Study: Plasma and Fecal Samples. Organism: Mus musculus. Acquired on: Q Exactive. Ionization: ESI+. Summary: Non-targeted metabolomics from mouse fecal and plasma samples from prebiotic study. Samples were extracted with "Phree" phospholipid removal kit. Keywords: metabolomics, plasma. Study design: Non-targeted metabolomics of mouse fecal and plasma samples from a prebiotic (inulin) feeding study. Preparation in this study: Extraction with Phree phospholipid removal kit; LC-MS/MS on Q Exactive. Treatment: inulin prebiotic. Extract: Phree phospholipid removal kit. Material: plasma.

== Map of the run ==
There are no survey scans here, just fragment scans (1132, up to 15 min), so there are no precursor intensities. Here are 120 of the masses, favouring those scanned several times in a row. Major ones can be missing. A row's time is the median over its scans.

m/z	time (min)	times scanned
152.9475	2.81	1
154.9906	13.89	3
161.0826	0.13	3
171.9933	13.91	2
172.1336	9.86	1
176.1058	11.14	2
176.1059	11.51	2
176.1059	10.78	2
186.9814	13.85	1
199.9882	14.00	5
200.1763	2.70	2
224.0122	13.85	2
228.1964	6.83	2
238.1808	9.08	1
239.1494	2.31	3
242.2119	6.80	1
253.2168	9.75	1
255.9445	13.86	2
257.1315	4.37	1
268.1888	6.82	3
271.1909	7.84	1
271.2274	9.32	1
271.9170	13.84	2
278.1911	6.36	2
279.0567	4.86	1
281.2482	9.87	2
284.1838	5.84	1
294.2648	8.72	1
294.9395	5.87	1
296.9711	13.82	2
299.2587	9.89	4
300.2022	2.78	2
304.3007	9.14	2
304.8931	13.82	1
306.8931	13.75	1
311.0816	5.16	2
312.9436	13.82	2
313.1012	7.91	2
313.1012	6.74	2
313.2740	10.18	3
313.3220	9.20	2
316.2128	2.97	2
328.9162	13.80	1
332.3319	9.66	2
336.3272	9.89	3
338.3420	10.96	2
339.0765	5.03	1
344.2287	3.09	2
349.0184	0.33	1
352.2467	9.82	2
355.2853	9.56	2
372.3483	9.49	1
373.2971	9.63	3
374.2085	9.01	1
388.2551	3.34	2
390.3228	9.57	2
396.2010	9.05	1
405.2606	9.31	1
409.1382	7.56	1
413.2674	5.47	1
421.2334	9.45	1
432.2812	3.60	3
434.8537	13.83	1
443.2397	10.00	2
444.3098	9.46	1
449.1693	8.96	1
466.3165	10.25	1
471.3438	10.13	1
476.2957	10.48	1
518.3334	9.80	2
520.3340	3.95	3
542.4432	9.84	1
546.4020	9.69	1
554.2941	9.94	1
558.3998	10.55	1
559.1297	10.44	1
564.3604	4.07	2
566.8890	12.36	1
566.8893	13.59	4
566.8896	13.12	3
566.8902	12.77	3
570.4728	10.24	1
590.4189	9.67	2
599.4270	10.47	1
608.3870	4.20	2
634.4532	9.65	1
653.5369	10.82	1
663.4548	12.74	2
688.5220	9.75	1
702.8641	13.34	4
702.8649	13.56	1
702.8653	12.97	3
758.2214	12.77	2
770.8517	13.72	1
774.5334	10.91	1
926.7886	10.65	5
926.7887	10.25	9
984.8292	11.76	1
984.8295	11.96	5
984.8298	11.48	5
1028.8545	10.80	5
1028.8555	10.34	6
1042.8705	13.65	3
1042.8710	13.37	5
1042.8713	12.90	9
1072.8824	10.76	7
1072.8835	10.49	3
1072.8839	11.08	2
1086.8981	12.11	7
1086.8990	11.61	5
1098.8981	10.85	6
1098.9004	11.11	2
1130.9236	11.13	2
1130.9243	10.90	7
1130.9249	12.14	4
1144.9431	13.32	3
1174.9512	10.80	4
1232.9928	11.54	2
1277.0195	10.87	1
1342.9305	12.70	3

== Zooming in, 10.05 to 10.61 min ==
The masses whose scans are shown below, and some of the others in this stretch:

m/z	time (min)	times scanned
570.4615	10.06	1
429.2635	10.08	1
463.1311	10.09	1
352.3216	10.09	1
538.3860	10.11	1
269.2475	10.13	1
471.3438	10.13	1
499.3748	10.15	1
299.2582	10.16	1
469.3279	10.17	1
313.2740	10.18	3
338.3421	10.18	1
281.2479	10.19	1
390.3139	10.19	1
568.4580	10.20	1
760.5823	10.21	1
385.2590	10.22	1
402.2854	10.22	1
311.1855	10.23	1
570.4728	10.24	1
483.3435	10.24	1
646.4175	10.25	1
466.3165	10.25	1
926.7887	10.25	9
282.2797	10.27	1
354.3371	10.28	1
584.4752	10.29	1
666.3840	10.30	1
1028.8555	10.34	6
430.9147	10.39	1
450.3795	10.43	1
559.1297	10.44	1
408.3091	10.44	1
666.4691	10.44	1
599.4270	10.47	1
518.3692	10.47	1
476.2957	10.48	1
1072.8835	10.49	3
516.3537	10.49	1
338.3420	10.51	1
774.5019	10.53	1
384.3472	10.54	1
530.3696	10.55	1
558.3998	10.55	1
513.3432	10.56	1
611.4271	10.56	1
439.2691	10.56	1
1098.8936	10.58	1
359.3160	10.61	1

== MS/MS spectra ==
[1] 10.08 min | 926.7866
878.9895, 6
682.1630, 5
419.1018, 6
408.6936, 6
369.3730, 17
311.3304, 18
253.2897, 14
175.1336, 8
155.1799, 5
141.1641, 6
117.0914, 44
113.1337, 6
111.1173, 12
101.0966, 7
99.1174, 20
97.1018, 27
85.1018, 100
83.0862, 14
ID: Tentative composition C51H108NO12+.
Structure candidates for C51H104O12 [M+NH4]+, most likely first: CCCCCCCCCCCCCCCCCCOCC(C)OCC(C)OCC(C)OCC(C)OCC(C)OCC(C)OCC(C)OCC(C)OCC(C)OCC(C)OCC(C)O (in silico), p=0.16; other, p=0.84
Peak assignments: m/z 83.0862 C6H11+; m/z 85.1018 C6H13+; m/z 97.1018 C7H13+; m/z 99.1174 C7H15+; m/z 101.0966 C6H13O+; m/z 111.1173 C8H15+; m/z 113.1337 C8H17+; m/z 117.0914 C6H13O2+; m/z 141.1641 C10H21+; m/z 155.1799 C11H23+; m/z 175.1336 C9H19O3+; m/z 253.2897 C18H37+; m/z 369.3730 C24H49O2+

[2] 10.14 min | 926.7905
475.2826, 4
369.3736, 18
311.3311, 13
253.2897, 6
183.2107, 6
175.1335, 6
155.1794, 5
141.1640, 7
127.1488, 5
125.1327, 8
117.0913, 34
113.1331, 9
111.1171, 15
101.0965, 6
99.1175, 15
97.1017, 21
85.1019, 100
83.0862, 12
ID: Tentative composition C51H108NO12+.
Structure candidates for C51H104O12 [M+NH4]+, most likely first: CCCCCCCCCCCCCCCCCCOCC(C)OCC(C)OCC(C)OCC(C)OCC(C)OCC(C)OCC(C)OCC(C)OCC(C)OCC(C)OCC(C)O (in silico), p=0.16; other, p=0.84
Peak assignments: m/z 83.0862 C6H11+; m/z 85.1019 C6H13+; m/z 97.1017 C7H13+; m/z 99.1175 C7H15+; m/z 101.0965 C6H13O+; m/z 111.1171 C8H15+; m/z 113.1331 C8H17+; m/z 117.0913 C6H13O2+; m/z 125.1327 C9H17+; m/z 127.1488 C9H19+; m/z 141.1640 C10H21+; m/z 155.1794 C11H23+; m/z 175.1335 C9H19O3+; m/z 183.2107 C13H27+; m/z 253.2897 C18H37+; m/z 311.3311 C21H43O+; m/z 369.3736 C24H49O2+

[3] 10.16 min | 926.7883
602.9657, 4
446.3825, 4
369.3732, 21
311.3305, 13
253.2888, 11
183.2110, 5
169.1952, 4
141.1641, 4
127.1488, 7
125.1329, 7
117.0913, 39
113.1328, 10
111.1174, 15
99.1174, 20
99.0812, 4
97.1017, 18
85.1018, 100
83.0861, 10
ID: Tentative composition C51H108NO12+.
Structure candidates for C51H104O12 [M+NH4]+, most likely first: CCCCCCCCCCCCCCCCCCOCC(C)OCC(C)OCC(C)OCC(C)OCC(C)OCC(C)OCC(C)OCC(C)OCC(C)OCC(C)OCC(C)O (in silico), p=0.16; other, p=0.84
Peak assignments: m/z 83.0861 C6H11+; m/z 85.1018 C6H13+; m/z 97.1017 C7H13+; m/z 99.1174 C7H15+; m/z 111.1174 C8H15+; m/z 113.1328 C8H17+; m/z 117.0913 C6H13O2+; m/z 125.1329 C9H17+; m/z 127.1488 C9H19+; m/z 141.1641 C10H21+; m/z 169.1952 C12H25+; m/z 183.2110 C13H27+; m/z 253.2888 C18H37+; m/z 369.3732 C24H49O2+

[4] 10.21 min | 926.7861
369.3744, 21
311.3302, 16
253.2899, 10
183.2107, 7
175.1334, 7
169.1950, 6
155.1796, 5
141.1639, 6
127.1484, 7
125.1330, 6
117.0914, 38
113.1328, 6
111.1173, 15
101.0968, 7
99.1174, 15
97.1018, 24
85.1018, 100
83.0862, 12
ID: Tentative composition C51H108NO12+.
Structure candidates for C51H104O12 [M+NH4]+, most likely first: CCCCCCCCCCCCCCCCCCOCC(C)OCC(C)OCC(C)OCC(C)OCC(C)OCC(C)OCC(C)OCC(C)OCC(C)OCC(C)OCC(C)O (in silico), p=0.16; other, p=0.84
Peak assignments: m/z 83.0862 C6H11+; m/z 85.1018 C6H13+; m/z 97.1018 C7H13+; m/z 99.1174 C7H15+; m/z 101.0968 C6H13O+; m/z 111.1173 C8H15+; m/z 113.1328 C8H17+; m/z 117.0914 C6H13O2+; m/z 125.1330 C9H17+; m/z 127.1484 C9H19+; m/z 141.1639 C10H21+; m/z 155.1796 C11H23+; m/z 169.1950 C12H25+; m/z 175.1334 C9H19O3+; m/z 183.2107 C13H27+; m/z 253.2899 C18H37+; m/z 369.3744 C24H49O2+

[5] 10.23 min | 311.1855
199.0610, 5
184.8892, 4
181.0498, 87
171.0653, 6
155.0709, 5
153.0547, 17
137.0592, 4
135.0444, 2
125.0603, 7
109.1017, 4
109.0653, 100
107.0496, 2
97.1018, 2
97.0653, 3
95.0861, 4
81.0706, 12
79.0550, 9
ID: Likely formula C17H26O5 ([M+H]+, ion C17H27O5+).
Structure candidates for C17H26O5 [M+H]+, most likely first: CC(C)COC(=O)C1=C(C(=O)OCC(C)C)C2(C)CCC1O2, p=0.11; dibutyl 3-oxatricyclo[3.2.1.02,4]octane-6,7-dicarboxylate, CCCCOC(=O)C1C2CC(C3OC23)C1C(=O)OCCCC, p=0.05; other, p=0.84
Peak assignments: m/z 79.0550 C6H7+; m/z 81.0706 C6H9+; m/z 109.0653 C7H9O+; m/z 125.0603 C7H9O2+ (loss of C10H18O3); m/z 137.0592 C8H9O2+ (loss of C9H18O3); m/z 153.0547 C8H9O3+ (loss of C9H18O2); m/z 155.0709 C8H11O3+ (loss of C9H16O2); m/z 171.0653 C8H11O4+ (loss of C9H16O); m/z 181.0498 C9H9O4+ (loss of C8H18O); m/z 199.0610 C9H11O5+ (loss of C8H16)

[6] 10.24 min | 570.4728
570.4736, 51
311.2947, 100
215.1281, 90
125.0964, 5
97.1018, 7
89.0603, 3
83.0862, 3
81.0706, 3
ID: Tentative formulas, best first: C33H64NO6+, score 0.72. Under C33H64NO6+: fragments: 311.2947 C20H39O2+, 215.1281 C11H19O4+, 125.0964 C8H13O+, 97.1018 C7H13+.

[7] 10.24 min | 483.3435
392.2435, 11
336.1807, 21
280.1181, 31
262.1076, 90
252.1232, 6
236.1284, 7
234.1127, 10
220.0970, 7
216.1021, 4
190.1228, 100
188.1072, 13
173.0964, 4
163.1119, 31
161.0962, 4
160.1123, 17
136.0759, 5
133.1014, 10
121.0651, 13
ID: Tentative formulas, best first: C26H47N2O6+, score 0.51. Under C26H47N2O6+: fragment formulas: 262.1076 C14H16NO4+, 252.1232 C13H18NO4+, 236.1284 C13H18NO3+, 234.1127 C13H16NO3+, 220.0970 C12H14NO3+, 190.1228 C12H16NO+, 188.1072 C12H14NO+, 173.0964 C12H13O+, 163.1119 C11H15O+, 161.0962 C11H13O+, 160.1123 C11H14N+, 136.0759 C8H10NO+, 133.1014 C10H13+, 121.0651 C8H9O+.

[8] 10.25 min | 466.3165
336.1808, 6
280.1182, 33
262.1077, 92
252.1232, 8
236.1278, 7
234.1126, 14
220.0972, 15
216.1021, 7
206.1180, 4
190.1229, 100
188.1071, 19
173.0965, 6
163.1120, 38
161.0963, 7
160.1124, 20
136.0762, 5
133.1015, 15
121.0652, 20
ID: Tentative formulas, best first: C26H44NO6+, score 0.45. Low-mass fragments fit 163.1120 C11H15O+, 160.1124 C11H14N+, 136.0762 C8H10NO+, 133.1015 C10H13+, 121.0652 C8H9O+.

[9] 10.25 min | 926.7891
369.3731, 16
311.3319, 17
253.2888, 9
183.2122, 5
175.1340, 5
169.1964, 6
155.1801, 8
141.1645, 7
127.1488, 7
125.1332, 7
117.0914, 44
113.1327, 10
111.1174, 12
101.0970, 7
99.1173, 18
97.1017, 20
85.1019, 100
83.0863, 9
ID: Tentative composition C51H108NO12+.
Structure candidates for C51H104O12 [M+NH4]+, most likely first: CCCCCCCCCCCCCCCCCCOCC(C)OCC(C)OCC(C)OCC(C)OCC(C)OCC(C)OCC(C)OCC(C)OCC(C)OCC(C)OCC(C)O (in silico), p=0.16; other, p=0.84
Peak assignments: m/z 83.0863 C6H11+; m/z 85.1019 C6H13+; m/z 97.1017 C7H13+; m/z 99.1173 C7H15+; m/z 101.0970 C6H13O+; m/z 111.1174 C8H15+; m/z 113.1327 C8H17+; m/z 117.0914 C6H13O2+; m/z 125.1332 C9H17+; m/z 127.1488 C9H19+; m/z 141.1645 C10H21+; m/z 155.1801 C11H23+; m/z 169.1964 C12H25+; m/z 175.1340 C9H19O3+; m/z 183.2122 C13H27+; m/z 253.2888 C18H37+; m/z 311.3319 C21H43O+; m/z 369.3731 C24H49O2+

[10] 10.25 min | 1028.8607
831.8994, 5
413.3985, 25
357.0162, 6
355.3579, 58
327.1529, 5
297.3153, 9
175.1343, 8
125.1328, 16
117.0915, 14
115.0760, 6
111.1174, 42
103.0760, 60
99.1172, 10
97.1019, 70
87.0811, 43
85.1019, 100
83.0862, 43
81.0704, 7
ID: Low-mass fragments fit 125.1328 C9H17+, 117.0915 C6H13O2+, 115.0760 C6H11O2+, 111.1174 C8H15+, 103.0760 C5H11O2+, 99.1172 C7H15+, 97.1019 C7H13+, 87.0811 C5H11O+, 85.1019 C6H13+, 83.0862 C6H11+, 81.0704 C6H9+.

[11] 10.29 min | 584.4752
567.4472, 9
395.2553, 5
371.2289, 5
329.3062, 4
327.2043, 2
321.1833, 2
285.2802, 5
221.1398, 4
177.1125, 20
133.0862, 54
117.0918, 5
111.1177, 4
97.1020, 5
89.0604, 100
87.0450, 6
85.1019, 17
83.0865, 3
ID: [M+NH4]+ of C30H62O9; a weak lead is CCCCCCCCCCCCCCOCCOCCOCCOCCOCCOCCOCCOCCO or something close to it. Likely class: Organooxygen compounds.
Peak assignments: m/z 85.1019 C6H13+; m/z 87.0450 C4H7O2+; m/z 89.0604 C4H9O2+; m/z 97.1020 C7H13+; m/z 117.0918 C6H13O2+; m/z 133.0862 C6H13O3+; m/z 177.1125 C8H17O4+; m/z 285.2802 C18H37O2+; m/z 371.2289 C16H35O9+; m/z 567.4472 C30H63O9+ (loss of NH3)

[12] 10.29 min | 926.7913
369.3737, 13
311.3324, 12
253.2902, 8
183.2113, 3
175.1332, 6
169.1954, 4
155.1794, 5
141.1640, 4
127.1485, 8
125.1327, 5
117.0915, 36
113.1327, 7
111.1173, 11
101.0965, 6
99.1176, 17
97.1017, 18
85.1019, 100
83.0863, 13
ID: Tentative composition C51H108NO12+.
Structure candidates for C51H104O12 [M+NH4]+, most likely first: CCCCCCCCCCCCCCCCCCOCC(C)OCC(C)OCC(C)OCC(C)OCC(C)OCC(C)OCC(C)OCC(C)OCC(C)OCC(C)OCC(C)O (in silico), p=0.16; other, p=0.84
Peak assignments: m/z 83.0863 C6H11+; m/z 85.1019 C6H13+; m/z 97.1017 C7H13+; m/z 99.1176 C7H15+; m/z 101.0965 C6H13O+; m/z 111.1173 C8H15+; m/z 113.1327 C8H17+; m/z 117.0915 C6H13O2+; m/z 125.1327 C9H17+; m/z 127.1485 C9H19+; m/z 141.1640 C10H21+; m/z 155.1794 C11H23+; m/z 169.1954 C12H25+; m/z 175.1332 C9H19O3+; m/z 253.2902 C18H37+; m/z 311.3324 C21H43O+; m/z 369.3737 C24H49O2+

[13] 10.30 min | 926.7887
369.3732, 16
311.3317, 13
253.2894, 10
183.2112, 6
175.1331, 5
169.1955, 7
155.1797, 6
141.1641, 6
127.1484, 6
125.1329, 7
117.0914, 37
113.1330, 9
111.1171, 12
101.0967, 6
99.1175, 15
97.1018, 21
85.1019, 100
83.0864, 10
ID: Tentative composition C51H108NO12+.
Structure candidates for C51H104O12 [M+NH4]+, most likely first: CCCCCCCCCCCCCCCCCCOCC(C)OCC(C)OCC(C)OCC(C)OCC(C)OCC(C)OCC(C)OCC(C)OCC(C)OCC(C)OCC(C)O (in silico), p=0.16; other, p=0.84
Peak assignments: m/z 83.0864 C6H11+; m/z 85.1019 C6H13+; m/z 97.1018 C7H13+; m/z 99.1175 C7H15+; m/z 101.0967 C6H13O+; m/z 111.1171 C8H15+; m/z 113.1330 C8H17+; m/z 117.0914 C6H13O2+; m/z 125.1329 C9H17+; m/z 127.1484 C9H19+; m/z 141.1641 C10H21+; m/z 155.1797 C11H23+; m/z 169.1955 C12H25+; m/z 175.1331 C9H19O3+; m/z 183.2112 C13H27+; m/z 253.2894 C18H37+; m/z 311.3317 C21H43O+; m/z 369.3732 C24H49O2+

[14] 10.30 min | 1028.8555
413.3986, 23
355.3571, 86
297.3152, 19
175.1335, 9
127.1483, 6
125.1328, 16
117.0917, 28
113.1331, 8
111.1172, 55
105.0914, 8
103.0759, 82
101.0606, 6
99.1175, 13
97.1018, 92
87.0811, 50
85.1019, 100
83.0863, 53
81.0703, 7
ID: Low-mass fragments fit 127.1483 C9H19+, 125.1328 C9H17+, 117.0917 C6H13O2+, 113.1331 C8H17+, 111.1172 C8H15+, 105.0914 C5H13O2+, 103.0759 C5H11O2+, 99.1175 C7H15+, 97.1018 C7H13+, 87.0811 C5H11O+, 85.1019 C6H13+, 83.0863 C6H11+, 81.0703 C6H9+.

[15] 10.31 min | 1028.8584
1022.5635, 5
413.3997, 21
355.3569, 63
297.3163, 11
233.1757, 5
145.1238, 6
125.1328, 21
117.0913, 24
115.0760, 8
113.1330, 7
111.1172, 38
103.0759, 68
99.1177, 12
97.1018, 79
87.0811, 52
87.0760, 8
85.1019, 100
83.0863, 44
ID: Low-mass fragments fit 125.1328 C9H17+, 117.0913 C6H13O2+, 115.0760 C6H11O2+, 113.1330 C8H17+, 111.1172 C8H15+, 103.0759 C5H11O2+, 99.1177 C7H15+, 97.1018 C7H13+, 87.0811 C5H11O+, 85.1019 C6H13+, 83.0863 C6H11+.

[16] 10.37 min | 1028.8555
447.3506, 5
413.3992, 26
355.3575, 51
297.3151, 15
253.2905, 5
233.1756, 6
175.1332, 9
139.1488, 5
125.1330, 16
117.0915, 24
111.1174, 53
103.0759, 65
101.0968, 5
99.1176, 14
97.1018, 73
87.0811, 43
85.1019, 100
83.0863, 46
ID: Low-mass fragments fit 125.1330 C9H17+, 117.0915 C6H13O2+, 111.1174 C8H15+, 103.0759 C5H11O2+, 99.1176 C7H15+, 97.1018 C7H13+, 87.0811 C5H11O+, 85.1019 C6H13+, 83.0863 C6H11+.

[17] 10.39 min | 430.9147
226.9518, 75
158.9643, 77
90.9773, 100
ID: Reads as salt cluster ion.

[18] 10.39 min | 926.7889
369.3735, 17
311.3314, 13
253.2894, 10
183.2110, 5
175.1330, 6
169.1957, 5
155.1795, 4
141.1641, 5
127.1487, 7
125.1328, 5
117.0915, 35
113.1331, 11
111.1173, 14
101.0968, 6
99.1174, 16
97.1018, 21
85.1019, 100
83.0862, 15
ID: Tentative composition C51H108NO12+.
Structure candidates for C51H104O12 [M+NH4]+, most likely first: CCCCCCCCCCCCCCCCCCOCC(C)OCC(C)OCC(C)OCC(C)OCC(C)OCC(C)OCC(C)OCC(C)OCC(C)OCC(C)OCC(C)O (in silico), p=0.16; other, p=0.84
Peak assignments: m/z 83.0862 C6H11+; m/z 85.1019 C6H13+; m/z 97.1018 C7H13+; m/z 99.1174 C7H15+; m/z 101.0968 C6H13O+; m/z 111.1173 C8H15+; m/z 113.1331 C8H17+; m/z 117.0915 C6H13O2+; m/z 125.1328 C9H17+; m/z 127.1487 C9H19+; m/z 141.1641 C10H21+; m/z 155.1795 C11H23+; m/z 169.1957 C12H25+; m/z 175.1330 C9H19O3+; m/z 183.2110 C13H27+; m/z 253.2894 C18H37+; m/z 311.3314 C21H43O+; m/z 369.3735 C24H49O2+

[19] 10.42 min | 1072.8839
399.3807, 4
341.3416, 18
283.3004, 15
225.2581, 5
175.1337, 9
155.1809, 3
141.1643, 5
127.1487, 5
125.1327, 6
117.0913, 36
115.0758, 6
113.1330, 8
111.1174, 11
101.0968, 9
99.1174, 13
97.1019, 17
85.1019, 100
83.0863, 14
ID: Low-mass fragments fit 141.1643 C10H21+, 125.1327 C9H17+, 117.0913 C6H13O2+, 115.0758 C6H11O2+, 113.1330 C8H17+, 111.1174 C8H15+, 101.0968 C6H13O+, 99.1174 C7H15+, 97.1019 C7H13+, 85.1019 C6H13+, 83.0863 C6H11+.

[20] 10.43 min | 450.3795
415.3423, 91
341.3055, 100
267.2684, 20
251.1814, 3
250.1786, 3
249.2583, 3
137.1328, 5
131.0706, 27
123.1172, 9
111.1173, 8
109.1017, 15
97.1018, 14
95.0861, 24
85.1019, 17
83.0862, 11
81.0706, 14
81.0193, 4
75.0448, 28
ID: [M+NH4]+ of C24H48O6; a weak lead is 3-(2,3-Dihydroxypropoxy)-2-hydroxypropyl stearate, CCCCCCCCCCCCCCCCCC(=O)OCC(O)COCC(O)CO or something close to it. Likely class: Glycerolipids.
Peak assignments: m/z 75.0448 C3H7O2+; m/z 81.0706 C6H9+; m/z 83.0862 C6H11+; m/z 85.1019 C6H13+; m/z 95.0861 C7H11+; m/z 97.1018 C7H13+; m/z 109.1017 C8H13+; m/z 111.1173 C8H15+; m/z 123.1172 C9H15+; m/z 131.0706 C6H11O3+; m/z 137.1328 C10H17+; m/z 341.3055 C21H41O3+; m/z 415.3423 C24H47O5+ (loss of H2O + NH3)

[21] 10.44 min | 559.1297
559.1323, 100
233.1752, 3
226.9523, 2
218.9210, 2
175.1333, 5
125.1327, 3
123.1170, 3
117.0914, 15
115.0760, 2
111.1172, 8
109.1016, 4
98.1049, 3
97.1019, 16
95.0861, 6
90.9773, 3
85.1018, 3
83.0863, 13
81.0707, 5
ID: Tentative formulas, best first: C23H27O16+, score 0.83. Under C23H27O16+: fragment formulas: 175.1333 C9H19O3+, 125.1327 C9H17+, 123.1170 C9H15+, 117.0914 C6H13O2+, 115.0760 C6H11O2+, 111.1172 C8H15+, 109.1016 C8H13+, 97.1019 C7H13+, 95.0861 C7H11+, 85.1018 C6H13+, 83.0863 C6H11+, 81.0707 C6H9+.

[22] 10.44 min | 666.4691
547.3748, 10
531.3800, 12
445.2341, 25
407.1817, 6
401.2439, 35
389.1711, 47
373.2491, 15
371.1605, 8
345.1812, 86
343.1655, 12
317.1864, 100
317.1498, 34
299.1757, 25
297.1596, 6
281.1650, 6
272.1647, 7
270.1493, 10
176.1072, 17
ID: Tentative composition C36H64N3O8+.
Peak assignments: m/z 176.1072 C11H14NO+; m/z 270.1493 C17H20NO2+; m/z 272.1647 C17H22NO2+; m/z 281.1650 C18H21N2O+; m/z 297.1596 C18H21N2O2+; m/z 299.1757 C18H23N2O2+; m/z 317.1498 C17H21N2O4+; m/z 317.1864 C18H25N2O3+; m/z 343.1655 C19H23N2O4+; m/z 345.1812 C19H25N2O4+; m/z 373.2491 C22H33N2O3+; m/z 531.3800 C31H51N2O5+ (loss of C5H13NO3); m/z 547.3748 C31H51N2O6+ (loss of C5H13NO2)

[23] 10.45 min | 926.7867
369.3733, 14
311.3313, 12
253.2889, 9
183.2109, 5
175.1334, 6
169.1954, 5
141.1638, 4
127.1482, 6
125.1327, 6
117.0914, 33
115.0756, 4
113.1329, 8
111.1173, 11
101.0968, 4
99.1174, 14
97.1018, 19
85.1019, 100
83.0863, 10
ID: Tentative composition C51H108NO12+.
Structure candidates for C51H104O12 [M+NH4]+, most likely first: CCCCCCCCCCCCCCCCCCOCC(C)OCC(C)OCC(C)OCC(C)OCC(C)OCC(C)OCC(C)OCC(C)OCC(C)OCC(C)OCC(C)O (in silico), p=0.16; other, p=0.84
Peak assignments: m/z 83.0863 C6H11+; m/z 85.1019 C6H13+; m/z 97.1018 C7H13+; m/z 99.1174 C7H15+; m/z 101.0968 C6H13O+; m/z 111.1173 C8H15+; m/z 113.1329 C8H17+; m/z 115.0756 C6H11O2+; m/z 117.0914 C6H13O2+; m/z 125.1327 C9H17+; m/z 127.1482 C9H19+; m/z 169.1954 C12H25+; m/z 175.1334 C9H19O3+; m/z 183.2109 C13H27+; m/z 253.2889 C18H37+; m/z 311.3313 C21H43O+; m/z 369.3733 C24H49O2+

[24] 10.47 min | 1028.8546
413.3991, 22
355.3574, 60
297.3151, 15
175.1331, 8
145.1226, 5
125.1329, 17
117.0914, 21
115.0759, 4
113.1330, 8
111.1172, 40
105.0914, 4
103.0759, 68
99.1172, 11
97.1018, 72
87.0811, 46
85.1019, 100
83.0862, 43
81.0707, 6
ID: Low-mass fragments fit 125.1329 C9H17+, 117.0914 C6H13O2+, 113.1330 C8H17+, 111.1172 C8H15+, 103.0759 C5H11O2+, 99.1172 C7H15+, 97.1018 C7H13+, 87.0811 C5H11O+, 85.1019 C6H13+, 83.0862 C6H11+.

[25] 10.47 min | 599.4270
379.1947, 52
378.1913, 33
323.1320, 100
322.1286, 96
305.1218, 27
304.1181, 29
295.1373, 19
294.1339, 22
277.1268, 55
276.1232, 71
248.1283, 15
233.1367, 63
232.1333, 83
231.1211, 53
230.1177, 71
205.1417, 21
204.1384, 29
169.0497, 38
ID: Tentative composition C32H59N2O8+. Another ion of the same compound would help confirm this.
Peak assignments: m/z 169.0497 C8H9O4+; m/z 204.1384 C13H18NO+; m/z 230.1177 C14H16NO2+; m/z 232.1333 C14H18NO2+; m/z 248.1283 C14H18NO3+; m/z 276.1232 C15H18NO4+; m/z 294.1339 C15H20NO5+; m/z 304.1181 C16H18NO5+; m/z 322.1286 C16H20NO6+

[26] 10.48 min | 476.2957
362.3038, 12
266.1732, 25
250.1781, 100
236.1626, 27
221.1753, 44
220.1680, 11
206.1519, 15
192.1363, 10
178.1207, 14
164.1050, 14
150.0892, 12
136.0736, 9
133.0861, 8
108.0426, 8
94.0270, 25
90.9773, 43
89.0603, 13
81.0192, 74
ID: Tentative composition C26H42N3O3S+. The call may need more than this one scan.

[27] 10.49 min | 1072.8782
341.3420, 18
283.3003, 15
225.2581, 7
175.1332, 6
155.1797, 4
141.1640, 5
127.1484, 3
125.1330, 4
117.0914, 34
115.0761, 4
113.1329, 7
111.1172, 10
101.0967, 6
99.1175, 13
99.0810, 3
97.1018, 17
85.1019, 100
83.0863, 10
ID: Tentative composition C60H118N3O12+. Another ion of the same compound would help confirm this.
Peak assignments: m/z 83.0863 C6H11+; m/z 85.1019 C6H13+; m/z 97.1018 C7H13+; m/z 99.1175 C7H15+; m/z 101.0967 C6H13O+; m/z 111.1172 C8H15+; m/z 113.1329 C8H17+; m/z 117.0914 C6H13O2+; m/z 125.1330 C9H17+; m/z 141.1640 C10H21+; m/z 155.1797 C11H23+; m/z 175.1332 C9H19O3+; m/z 225.2581 C16H33+; m/z 283.3003 C19H39O+; m/z 341.3420 C22H45O2+

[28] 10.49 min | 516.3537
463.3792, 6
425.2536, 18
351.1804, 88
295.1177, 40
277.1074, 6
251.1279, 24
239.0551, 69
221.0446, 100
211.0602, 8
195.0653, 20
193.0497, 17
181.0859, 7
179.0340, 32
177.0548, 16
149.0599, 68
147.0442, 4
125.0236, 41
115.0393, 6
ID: Tentative composition C27H50NO8+.
Peak assignments: m/z 115.0393 C5H7O3+; m/z 125.0236 C6H5O3+; m/z 147.0442 C9H7O2+; m/z 149.0599 C9H9O2+; m/z 177.0548 C10H9O3+; m/z 179.0340 C9H7O4+; m/z 181.0859 C10H13O3+; m/z 193.0497 C10H9O4+; m/z 195.0653 C10H11O4+; m/z 211.0602 C10H11O5+; m/z 221.0446 C11H9O5+; m/z 239.0551 C11H11O6+; m/z 251.1279 C14H19O4+; m/z 277.1074 C15H17O5+

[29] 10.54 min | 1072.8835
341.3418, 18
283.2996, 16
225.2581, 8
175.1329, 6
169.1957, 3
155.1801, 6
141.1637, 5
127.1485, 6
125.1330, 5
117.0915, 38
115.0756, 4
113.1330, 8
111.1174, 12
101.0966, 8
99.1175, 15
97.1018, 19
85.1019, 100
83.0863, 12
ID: Low-mass fragments fit 155.1801 C11H23+, 127.1485 C9H19+, 117.0915 C6H13O2+, 113.1330 C8H17+, 111.1174 C8H15+, 101.0966 C6H13O+, 99.1175 C7H15+, 97.1018 C7H13+, 85.1019 C6H13+, 83.0863 C6H11+.

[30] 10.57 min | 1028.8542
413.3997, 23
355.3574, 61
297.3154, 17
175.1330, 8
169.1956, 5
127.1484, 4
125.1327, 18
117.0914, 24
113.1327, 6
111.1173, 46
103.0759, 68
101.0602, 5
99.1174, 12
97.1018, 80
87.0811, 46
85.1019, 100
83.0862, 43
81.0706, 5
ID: Low-mass fragments fit 125.1327 C9H17+, 117.0914 C6H13O2+, 113.1327 C8H17+, 111.1173 C8H15+, 103.0759 C5H11O2+, 99.1174 C7H15+, 97.1018 C7H13+, 87.0811 C5H11O+, 85.1019 C6H13+, 83.0862 C6H11+, 81.0706 C6H9+.

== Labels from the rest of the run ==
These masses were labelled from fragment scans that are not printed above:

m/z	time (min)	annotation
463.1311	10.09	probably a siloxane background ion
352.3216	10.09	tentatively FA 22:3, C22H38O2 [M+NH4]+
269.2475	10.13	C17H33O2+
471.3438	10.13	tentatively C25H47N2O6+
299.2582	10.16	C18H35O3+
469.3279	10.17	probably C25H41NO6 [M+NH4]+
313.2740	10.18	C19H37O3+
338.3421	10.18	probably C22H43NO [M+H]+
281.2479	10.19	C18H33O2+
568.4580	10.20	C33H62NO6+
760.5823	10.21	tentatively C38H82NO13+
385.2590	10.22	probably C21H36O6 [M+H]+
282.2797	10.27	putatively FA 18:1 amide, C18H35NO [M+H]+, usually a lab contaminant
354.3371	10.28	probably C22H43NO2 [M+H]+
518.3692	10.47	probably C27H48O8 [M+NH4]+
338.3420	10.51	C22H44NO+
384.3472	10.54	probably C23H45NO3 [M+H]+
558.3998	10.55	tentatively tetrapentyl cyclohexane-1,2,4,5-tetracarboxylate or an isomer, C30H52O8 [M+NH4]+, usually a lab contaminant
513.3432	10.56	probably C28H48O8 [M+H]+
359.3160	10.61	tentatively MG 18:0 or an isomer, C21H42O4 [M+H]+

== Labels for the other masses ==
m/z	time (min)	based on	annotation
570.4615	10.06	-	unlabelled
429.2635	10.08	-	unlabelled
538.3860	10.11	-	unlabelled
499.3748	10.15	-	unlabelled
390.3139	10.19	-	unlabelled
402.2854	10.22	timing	probably [M+NH4]+ of the molecule that gives 385.2590 (C21H36O6)
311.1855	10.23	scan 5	probably C17H26O5 [M+H]+
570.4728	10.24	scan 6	unlabelled
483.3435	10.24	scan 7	unlabelled
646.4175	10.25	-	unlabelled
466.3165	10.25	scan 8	unlabelled
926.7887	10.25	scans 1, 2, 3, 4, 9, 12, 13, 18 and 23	tentatively C51H108NO12+
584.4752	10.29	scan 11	tentatively CCCCCCCCCCCCCCOCCOCCOCCOCCOCCOCCOCCOCCO or an isomer, C30H62O9 [M+NH4]+, usually a lab contaminant
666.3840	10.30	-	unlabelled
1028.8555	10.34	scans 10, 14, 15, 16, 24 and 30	unlabelled
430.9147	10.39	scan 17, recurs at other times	probably a salt cluster ion (perhaps background, or a peak's tail)
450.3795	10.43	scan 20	tentatively 3-(2,3-Dihydroxypropoxy)-2-hydroxypropyl stearate or an isomer, C24H48O6 [M+NH4]+, usually a lab contaminant
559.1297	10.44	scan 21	unlabelled
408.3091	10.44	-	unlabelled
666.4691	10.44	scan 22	tentatively C36H64N3O8+
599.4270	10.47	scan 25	tentatively C32H59N2O8+
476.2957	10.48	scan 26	tentatively C26H42N3O3S+
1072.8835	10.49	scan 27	tentatively C60H118N3O12+
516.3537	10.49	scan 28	tentatively C27H50NO8+
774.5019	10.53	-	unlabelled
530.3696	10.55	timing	probably [M+NH4]+ of the molecule that gives 513.3432 (C28H48O8)
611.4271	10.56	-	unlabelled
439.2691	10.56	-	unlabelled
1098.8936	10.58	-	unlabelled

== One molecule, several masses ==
- At 10.22 min, 2 masses probably come from one molecule, C21H36O6: 385.2590 [M+H]+ and 402.2854 [M+NH4]+.
- At 10.56 min, 2 masses probably come from one molecule, C28H48O8: 513.3432 [M+H]+ and 530.3696 [M+NH4]+.